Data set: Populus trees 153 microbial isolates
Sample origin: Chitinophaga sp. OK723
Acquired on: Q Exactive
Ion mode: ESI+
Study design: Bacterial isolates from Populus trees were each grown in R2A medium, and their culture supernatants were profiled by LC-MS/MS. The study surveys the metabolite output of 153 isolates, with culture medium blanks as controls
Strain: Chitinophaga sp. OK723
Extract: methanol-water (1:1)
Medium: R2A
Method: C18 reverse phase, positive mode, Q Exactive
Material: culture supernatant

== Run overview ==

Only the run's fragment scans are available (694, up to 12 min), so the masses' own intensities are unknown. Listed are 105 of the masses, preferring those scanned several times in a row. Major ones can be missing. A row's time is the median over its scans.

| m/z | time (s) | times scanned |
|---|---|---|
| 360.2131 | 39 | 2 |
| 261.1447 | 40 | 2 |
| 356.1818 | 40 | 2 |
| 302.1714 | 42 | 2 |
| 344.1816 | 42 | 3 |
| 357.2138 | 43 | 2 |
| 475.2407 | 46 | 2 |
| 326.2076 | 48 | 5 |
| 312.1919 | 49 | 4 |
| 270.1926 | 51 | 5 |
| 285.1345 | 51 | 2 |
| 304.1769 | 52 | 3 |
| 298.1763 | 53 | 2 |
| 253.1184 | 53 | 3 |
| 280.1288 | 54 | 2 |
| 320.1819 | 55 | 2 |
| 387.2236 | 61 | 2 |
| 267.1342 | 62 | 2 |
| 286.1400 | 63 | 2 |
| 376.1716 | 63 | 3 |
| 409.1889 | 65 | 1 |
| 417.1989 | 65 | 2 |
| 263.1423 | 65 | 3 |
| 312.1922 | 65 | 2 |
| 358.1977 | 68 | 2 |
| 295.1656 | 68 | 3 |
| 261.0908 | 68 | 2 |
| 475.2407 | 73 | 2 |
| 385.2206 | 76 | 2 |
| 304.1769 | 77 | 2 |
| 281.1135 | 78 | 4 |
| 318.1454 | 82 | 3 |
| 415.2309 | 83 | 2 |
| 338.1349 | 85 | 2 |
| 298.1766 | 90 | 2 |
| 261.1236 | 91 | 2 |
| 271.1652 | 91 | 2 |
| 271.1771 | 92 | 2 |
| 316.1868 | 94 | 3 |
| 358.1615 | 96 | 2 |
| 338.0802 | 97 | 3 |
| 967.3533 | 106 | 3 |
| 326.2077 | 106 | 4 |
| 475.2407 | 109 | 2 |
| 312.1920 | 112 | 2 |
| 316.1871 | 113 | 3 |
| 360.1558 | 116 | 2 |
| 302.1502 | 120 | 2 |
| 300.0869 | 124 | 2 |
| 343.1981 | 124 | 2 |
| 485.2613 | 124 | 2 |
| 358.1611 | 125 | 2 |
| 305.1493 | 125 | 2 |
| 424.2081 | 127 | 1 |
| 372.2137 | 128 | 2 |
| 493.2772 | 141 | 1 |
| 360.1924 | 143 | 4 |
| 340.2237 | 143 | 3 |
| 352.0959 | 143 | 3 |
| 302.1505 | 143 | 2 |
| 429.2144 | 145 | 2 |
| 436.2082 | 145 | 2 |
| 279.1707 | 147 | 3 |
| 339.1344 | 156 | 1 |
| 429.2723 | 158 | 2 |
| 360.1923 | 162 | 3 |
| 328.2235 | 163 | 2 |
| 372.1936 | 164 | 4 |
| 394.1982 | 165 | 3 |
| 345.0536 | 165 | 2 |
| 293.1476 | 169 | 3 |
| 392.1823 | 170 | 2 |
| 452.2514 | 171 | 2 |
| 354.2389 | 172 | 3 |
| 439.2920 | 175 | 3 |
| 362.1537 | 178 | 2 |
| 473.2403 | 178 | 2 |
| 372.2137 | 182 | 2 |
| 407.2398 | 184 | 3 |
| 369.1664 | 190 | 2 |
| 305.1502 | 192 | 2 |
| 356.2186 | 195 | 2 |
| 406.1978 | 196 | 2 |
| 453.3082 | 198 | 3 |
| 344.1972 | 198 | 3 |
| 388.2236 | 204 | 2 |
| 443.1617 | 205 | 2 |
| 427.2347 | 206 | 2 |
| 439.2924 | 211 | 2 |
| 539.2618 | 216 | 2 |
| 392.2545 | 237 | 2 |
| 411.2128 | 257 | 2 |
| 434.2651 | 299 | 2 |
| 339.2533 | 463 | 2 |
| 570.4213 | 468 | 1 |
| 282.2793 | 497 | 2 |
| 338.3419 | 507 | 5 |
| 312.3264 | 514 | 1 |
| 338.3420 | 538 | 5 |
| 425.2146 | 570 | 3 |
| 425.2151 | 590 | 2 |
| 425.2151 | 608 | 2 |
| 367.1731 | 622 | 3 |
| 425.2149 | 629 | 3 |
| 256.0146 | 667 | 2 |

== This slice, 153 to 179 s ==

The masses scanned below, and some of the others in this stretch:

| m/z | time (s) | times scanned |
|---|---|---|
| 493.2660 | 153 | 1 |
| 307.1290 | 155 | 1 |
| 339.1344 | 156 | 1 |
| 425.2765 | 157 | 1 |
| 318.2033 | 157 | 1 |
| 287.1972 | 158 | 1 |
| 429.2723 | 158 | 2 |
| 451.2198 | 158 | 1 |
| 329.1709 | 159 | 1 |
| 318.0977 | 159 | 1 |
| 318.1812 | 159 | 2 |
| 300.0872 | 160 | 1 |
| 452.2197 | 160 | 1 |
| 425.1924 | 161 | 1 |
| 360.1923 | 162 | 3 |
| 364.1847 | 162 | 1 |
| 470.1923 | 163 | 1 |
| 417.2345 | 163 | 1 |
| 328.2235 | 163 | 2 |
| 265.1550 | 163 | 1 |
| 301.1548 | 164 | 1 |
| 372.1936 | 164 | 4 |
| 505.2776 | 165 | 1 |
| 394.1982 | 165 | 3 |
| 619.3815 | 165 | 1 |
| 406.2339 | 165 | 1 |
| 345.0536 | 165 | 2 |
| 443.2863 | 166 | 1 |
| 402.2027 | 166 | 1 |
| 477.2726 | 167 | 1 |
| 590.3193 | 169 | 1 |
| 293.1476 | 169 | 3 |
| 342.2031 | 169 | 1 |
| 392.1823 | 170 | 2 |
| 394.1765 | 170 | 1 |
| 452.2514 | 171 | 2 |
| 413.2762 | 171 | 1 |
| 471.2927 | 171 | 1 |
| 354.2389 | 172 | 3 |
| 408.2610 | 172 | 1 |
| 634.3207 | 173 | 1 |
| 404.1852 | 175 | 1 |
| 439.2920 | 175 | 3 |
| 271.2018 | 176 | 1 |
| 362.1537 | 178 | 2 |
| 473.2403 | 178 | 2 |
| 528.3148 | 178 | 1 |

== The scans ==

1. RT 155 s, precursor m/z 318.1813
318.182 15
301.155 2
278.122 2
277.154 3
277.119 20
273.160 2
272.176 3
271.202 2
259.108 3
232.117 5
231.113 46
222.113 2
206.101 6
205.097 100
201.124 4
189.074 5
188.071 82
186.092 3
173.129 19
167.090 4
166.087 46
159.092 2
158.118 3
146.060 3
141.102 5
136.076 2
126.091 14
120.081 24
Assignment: Assigned ions: 205.097 C11H13N2O2+, 188.071 C11H10NO2+, 166.087 C9H12NO2+. Composition C17H24N3O3+; not identified further. Estimated probability 1.00. Likely class: Carboxylic acids and derivatives.

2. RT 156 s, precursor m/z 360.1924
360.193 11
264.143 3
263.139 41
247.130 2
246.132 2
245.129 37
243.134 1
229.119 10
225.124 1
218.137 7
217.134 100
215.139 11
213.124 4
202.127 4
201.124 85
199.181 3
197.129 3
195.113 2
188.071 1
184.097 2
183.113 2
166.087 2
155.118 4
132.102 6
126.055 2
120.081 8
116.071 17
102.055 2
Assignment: Fragment formulas: 263.139 C14H19N2O3+, 217.134 C13H17N2O+, 201.124 C9H17N2O3+. Ion C19H26N3O4+, likely [M+H]+ of C19H25N3O4; structure open. Estimated probability 0.95.
Candidates for C19H25N3O4 [M+H]+, with the chance of each:
Pro-Phe-Pro, O=C(NC(Cc1ccccc1)C(=O)N1CCCC1C(=O)O)C1CCCN1: 0.46
Phe-Pro-Pro, NC(Cc1ccccc1)C(=O)N1CCCC1C(=O)N1CCCC1C(=O)O: 0.19
none of these: 0.35

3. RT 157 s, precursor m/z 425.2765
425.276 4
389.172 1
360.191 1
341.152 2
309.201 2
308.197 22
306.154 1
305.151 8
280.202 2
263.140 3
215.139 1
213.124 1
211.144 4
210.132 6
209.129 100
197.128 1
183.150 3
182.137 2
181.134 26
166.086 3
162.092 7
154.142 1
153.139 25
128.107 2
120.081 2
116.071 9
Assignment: Peaks explained: 209.129 C11H17N2O2+, 181.134 C10H17N2O+, 153.139 C9H17N2+. Ion C21H37N4O5+, likely [M+H]+ of C21H36N4O5; structure open. Estimated probability 0.93.

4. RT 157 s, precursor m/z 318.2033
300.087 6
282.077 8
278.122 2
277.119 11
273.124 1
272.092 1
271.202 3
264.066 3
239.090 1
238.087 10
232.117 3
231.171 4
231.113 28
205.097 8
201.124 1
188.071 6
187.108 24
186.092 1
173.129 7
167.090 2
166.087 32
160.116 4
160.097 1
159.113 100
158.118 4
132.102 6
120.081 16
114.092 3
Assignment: Small ions: 173.129 C8H17N2O2+, 159.113 C7H15N2O2+, 132.102 C6H14NO2+, 120.081 C8H10N+.

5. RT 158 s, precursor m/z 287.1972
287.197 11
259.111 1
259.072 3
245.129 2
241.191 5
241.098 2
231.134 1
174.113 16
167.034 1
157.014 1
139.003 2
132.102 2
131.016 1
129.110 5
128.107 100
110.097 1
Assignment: Peaks explained: 174.113 C8H16NO3+, 128.107 C7H14NO+. Ion C14H27N2O4+, likely [M+H]+ of C14H26N2O4; structure open. Estimated probability 0.98.

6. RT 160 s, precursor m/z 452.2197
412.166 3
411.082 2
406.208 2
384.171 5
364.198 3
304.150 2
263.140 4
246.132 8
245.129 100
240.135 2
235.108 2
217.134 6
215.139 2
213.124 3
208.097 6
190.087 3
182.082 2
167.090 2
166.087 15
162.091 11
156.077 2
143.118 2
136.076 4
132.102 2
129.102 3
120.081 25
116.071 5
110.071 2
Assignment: Fragments: 245.129 C14H17N2O2+, 120.081 C8H10N+. Tentative composition C25H30N3O5+. Estimated probability 0.69.

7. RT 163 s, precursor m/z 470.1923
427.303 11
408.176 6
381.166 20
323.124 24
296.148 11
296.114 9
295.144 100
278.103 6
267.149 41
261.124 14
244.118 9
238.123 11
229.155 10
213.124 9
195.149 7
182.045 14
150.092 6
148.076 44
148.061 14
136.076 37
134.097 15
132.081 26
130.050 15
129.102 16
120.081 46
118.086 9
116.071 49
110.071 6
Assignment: Fragments: 295.144 C18H19N2O2+, 116.071 C5H10NO2+. Ion C24H28N3O7+, likely [M+H]+ of C24H27N3O7; structure open. Estimated probability 0.77.

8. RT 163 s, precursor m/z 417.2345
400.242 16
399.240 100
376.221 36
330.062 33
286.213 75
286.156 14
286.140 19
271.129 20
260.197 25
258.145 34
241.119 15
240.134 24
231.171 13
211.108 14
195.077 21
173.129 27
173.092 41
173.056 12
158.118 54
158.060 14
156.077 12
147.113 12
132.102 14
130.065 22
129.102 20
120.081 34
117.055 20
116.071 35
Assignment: Ion C18H33N4O7+, likely [M+H]+ of C18H32N4O7; structure open. A better scan would help confirm this. Estimated probability 0.91.

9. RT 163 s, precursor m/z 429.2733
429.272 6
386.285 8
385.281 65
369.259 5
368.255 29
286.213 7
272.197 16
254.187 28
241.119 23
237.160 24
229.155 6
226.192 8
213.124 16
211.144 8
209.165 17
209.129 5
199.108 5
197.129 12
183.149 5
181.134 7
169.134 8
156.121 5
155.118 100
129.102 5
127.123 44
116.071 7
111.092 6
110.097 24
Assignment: Fragments: 385.281 C19H37N4O4+, 155.118 C8H15N2O+, 127.123 C7H15N2+. Tentative composition C20H37N4O6+. Estimated probability 0.64.

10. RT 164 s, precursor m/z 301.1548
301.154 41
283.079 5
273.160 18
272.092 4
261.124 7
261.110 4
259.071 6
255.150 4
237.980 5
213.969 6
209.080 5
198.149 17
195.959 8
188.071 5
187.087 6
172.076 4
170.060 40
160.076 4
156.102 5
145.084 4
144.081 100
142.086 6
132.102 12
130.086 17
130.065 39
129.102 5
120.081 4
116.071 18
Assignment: Assigned ions: 170.060 C11H8NO+, 144.081 C10H10N+, 130.065 C9H8N+, 116.071 C5H10NO2+. Composition C17H21N2O3+; not identified further. Estimated probability 0.99.

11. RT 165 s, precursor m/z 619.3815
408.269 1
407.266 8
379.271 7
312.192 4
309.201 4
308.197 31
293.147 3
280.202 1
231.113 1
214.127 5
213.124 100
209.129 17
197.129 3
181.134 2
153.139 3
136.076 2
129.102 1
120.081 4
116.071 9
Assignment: Ion C31H51N6O7+, likely [M+H]+ of C31H50N6O7; structure open. Estimated probability 0.84.

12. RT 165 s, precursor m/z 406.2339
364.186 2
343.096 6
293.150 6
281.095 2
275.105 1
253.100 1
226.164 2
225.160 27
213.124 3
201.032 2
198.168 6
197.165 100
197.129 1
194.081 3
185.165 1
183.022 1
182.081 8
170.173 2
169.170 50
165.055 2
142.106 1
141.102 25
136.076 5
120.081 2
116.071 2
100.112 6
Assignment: Assigned ions: 197.165 C11H21N2O+, 169.170 C10H21N2+. Ion C21H32N3O5+, likely [M+H]+ of C21H31N3O5; structure open. Estimated probability 0.94.

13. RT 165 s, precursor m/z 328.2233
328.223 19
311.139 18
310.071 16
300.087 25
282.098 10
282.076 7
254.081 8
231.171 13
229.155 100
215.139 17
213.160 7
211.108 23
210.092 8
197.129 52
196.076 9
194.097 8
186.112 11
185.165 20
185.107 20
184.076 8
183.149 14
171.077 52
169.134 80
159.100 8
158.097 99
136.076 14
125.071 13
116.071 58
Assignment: Fragments: 229.155 C11H21N2O3+, 169.134 C9H17N2O+, 158.097 C11H12N+, 116.071 C5H10NO2+. Ion C16H30N3O4+, likely [M+H]+ of C16H29N3O4; structure open. Estimated probability 0.97.

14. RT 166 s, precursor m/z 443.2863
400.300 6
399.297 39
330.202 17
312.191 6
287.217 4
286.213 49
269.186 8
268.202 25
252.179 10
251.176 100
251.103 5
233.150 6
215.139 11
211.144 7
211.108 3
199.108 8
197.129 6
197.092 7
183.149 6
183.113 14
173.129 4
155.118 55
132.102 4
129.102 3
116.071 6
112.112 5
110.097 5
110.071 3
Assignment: Fragment formulas: 286.213 C14H28N3O3+, 251.176 C14H23N2O2+, 155.118 C8H15N2O+. Ion C21H39N4O6+, likely [M+H]+ of C21H38N4O6; structure open. Estimated probability 0.97.

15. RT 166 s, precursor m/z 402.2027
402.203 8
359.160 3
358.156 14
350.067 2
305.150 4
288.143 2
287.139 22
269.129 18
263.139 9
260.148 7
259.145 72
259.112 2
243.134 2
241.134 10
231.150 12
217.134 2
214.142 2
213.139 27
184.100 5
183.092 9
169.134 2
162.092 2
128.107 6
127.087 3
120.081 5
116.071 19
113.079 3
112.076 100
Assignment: Fragment formulas: 259.145 C15H19N2O2+, 213.139 C14H17N2+, 112.076 C6H10NO+. Ion C21H28N3O5+, likely [M+H]+ of C21H27N3O5; structure open. Estimated probability 0.94.

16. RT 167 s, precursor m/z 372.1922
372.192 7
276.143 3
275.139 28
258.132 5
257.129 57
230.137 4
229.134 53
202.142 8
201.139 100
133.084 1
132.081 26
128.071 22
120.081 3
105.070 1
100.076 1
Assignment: Assigned product ions: 275.139 C15H19N2O3+, 257.129 C15H17N2O2+, 229.134 C14H17N2O+, 201.139 C13H17N2+. Ion C20H26N3O4+, likely [M+H]+ of C20H25N3O4; structure open. Estimated probability 0.98.

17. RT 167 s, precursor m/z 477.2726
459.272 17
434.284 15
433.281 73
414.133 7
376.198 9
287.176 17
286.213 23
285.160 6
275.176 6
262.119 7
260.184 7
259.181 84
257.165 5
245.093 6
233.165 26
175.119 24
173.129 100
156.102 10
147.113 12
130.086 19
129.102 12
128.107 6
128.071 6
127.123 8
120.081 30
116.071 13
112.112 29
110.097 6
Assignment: Small ions: 173.129 C8H17N2O2+, 130.086 C6H12NO2+, 120.081 C8H10N+, 116.071 C5H10NO2+, 112.112 C7H14N+.

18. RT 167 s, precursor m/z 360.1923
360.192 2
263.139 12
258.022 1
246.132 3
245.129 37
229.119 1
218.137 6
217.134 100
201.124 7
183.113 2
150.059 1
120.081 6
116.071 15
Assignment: Likely Pro-Phe-Pro, O=C(NC(Cc1ccccc1)C(=O)N1CCCC1C(=O)O)C1CCCN1 or a close isomer (C19H25N3O4, [M+H]+). Estimated probability 0.73.

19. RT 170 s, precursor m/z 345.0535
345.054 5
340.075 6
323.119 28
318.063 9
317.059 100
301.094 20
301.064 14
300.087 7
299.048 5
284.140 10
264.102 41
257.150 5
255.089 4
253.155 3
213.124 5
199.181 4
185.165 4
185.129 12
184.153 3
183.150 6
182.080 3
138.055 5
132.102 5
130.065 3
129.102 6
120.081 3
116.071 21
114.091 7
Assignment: Precursor loses CO to 317.059, CO2 to 301.064. Small ions: 132.102 C6H14NO2+, 129.102 C6H13N2O+, 116.071 C5H10NO2+, 114.091 C6H12NO+.

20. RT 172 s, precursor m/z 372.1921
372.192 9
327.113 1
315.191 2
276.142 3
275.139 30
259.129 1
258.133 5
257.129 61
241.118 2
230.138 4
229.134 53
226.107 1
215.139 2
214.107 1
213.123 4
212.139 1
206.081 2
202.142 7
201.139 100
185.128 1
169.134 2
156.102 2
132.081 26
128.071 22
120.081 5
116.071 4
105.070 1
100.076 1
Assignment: Fragment formulas: 257.129 C15H17N2O2+, 229.134 C14H17N2O+, 201.139 C13H17N2+. Ion C20H26N3O4+, likely [M+H]+ of C20H25N3O4; structure open. Estimated probability 0.98.

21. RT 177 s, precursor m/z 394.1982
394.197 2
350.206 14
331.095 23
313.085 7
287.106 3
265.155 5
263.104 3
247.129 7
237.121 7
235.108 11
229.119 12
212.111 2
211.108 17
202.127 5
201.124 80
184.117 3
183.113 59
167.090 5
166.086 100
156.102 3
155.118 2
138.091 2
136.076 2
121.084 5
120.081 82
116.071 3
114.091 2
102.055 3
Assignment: Assigned ions: 201.124 C9H17N2O3+, 183.113 C9H15N2O2+, 166.086 C9H12NO2+, 120.081 C8H10N+. Ion C19H28N3O6+, likely [M+H]+ of C19H27N3O6; structure open. Estimated probability 0.97. Likely class: Polypeptides.
Candidates for C19H27N3O6 [M+H]+, with the chance of each:
Glu-Val-Phe, CC(C)C(NC(=O)C(N)CCC(=O)O)C(=O)NC(Cc1ccccc1)C(=O)O: 0.11
none of these: 0.89

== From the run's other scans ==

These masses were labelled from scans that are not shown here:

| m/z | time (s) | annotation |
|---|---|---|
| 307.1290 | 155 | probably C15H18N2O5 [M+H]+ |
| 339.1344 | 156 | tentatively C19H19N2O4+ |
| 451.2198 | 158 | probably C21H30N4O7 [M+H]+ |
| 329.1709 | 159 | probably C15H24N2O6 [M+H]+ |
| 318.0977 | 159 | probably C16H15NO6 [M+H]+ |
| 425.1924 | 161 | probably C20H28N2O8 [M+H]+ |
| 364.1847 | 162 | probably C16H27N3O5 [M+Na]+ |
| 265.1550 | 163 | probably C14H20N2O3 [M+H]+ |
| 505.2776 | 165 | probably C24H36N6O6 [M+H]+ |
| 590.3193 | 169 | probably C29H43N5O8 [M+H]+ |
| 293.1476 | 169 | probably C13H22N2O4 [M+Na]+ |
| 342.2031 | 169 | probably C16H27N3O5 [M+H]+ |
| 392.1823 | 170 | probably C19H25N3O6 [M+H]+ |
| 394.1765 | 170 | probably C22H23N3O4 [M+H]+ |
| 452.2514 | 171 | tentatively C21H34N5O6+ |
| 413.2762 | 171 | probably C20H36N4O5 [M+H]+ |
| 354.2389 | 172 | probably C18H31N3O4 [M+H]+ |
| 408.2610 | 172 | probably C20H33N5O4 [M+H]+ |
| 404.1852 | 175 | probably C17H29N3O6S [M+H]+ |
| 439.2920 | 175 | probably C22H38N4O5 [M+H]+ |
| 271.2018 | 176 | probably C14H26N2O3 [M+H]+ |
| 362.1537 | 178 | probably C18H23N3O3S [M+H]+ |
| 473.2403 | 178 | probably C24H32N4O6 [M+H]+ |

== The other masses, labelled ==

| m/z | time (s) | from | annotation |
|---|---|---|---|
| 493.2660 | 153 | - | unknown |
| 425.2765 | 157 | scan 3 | probably C21H36N4O5 [M+H]+ |
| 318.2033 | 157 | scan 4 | unknown |
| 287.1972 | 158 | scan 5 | probably C14H26N2O4 [M+H]+ |
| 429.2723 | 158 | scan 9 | tentatively C20H37N4O6+ |
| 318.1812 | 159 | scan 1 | C17H24N3O3+ |
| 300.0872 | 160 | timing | probably [M+H-H2O]+ of the molecule that gives 318.0977 (C16H15NO6) |
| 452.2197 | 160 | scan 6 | tentatively C25H30N3O5+ |
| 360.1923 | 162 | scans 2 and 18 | likely Pro-Phe-Pro or an isomer, C19H25N3O4 [M+H]+ |
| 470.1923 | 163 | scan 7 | probably C24H27N3O7 [M+H]+ |
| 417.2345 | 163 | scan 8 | probably C18H32N4O7 [M+H]+ |
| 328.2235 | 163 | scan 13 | probably C16H29N3O4 [M+H]+ |
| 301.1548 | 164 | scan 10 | C17H21N2O3+ |
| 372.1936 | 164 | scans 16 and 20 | probably C20H25N3O4 [M+H]+ |
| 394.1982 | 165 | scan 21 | probably C19H27N3O6 [M+H]+ |
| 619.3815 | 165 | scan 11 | probably C31H50N6O7 [M+H]+ |
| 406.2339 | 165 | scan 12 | probably C21H31N3O5 [M+H]+ |
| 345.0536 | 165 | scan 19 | unknown |
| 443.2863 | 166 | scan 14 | probably C21H38N4O6 [M+H]+ |
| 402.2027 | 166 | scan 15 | probably C21H27N3O5 [M+H]+ |
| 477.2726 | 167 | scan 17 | unknown |
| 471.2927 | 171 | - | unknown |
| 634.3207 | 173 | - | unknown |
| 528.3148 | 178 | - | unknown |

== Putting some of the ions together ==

- At 159 s, 2 masses probably come from one molecule, C16H15NO6: 318.0977 [M+H]+ and 300.0872 [M+H-H2O]+.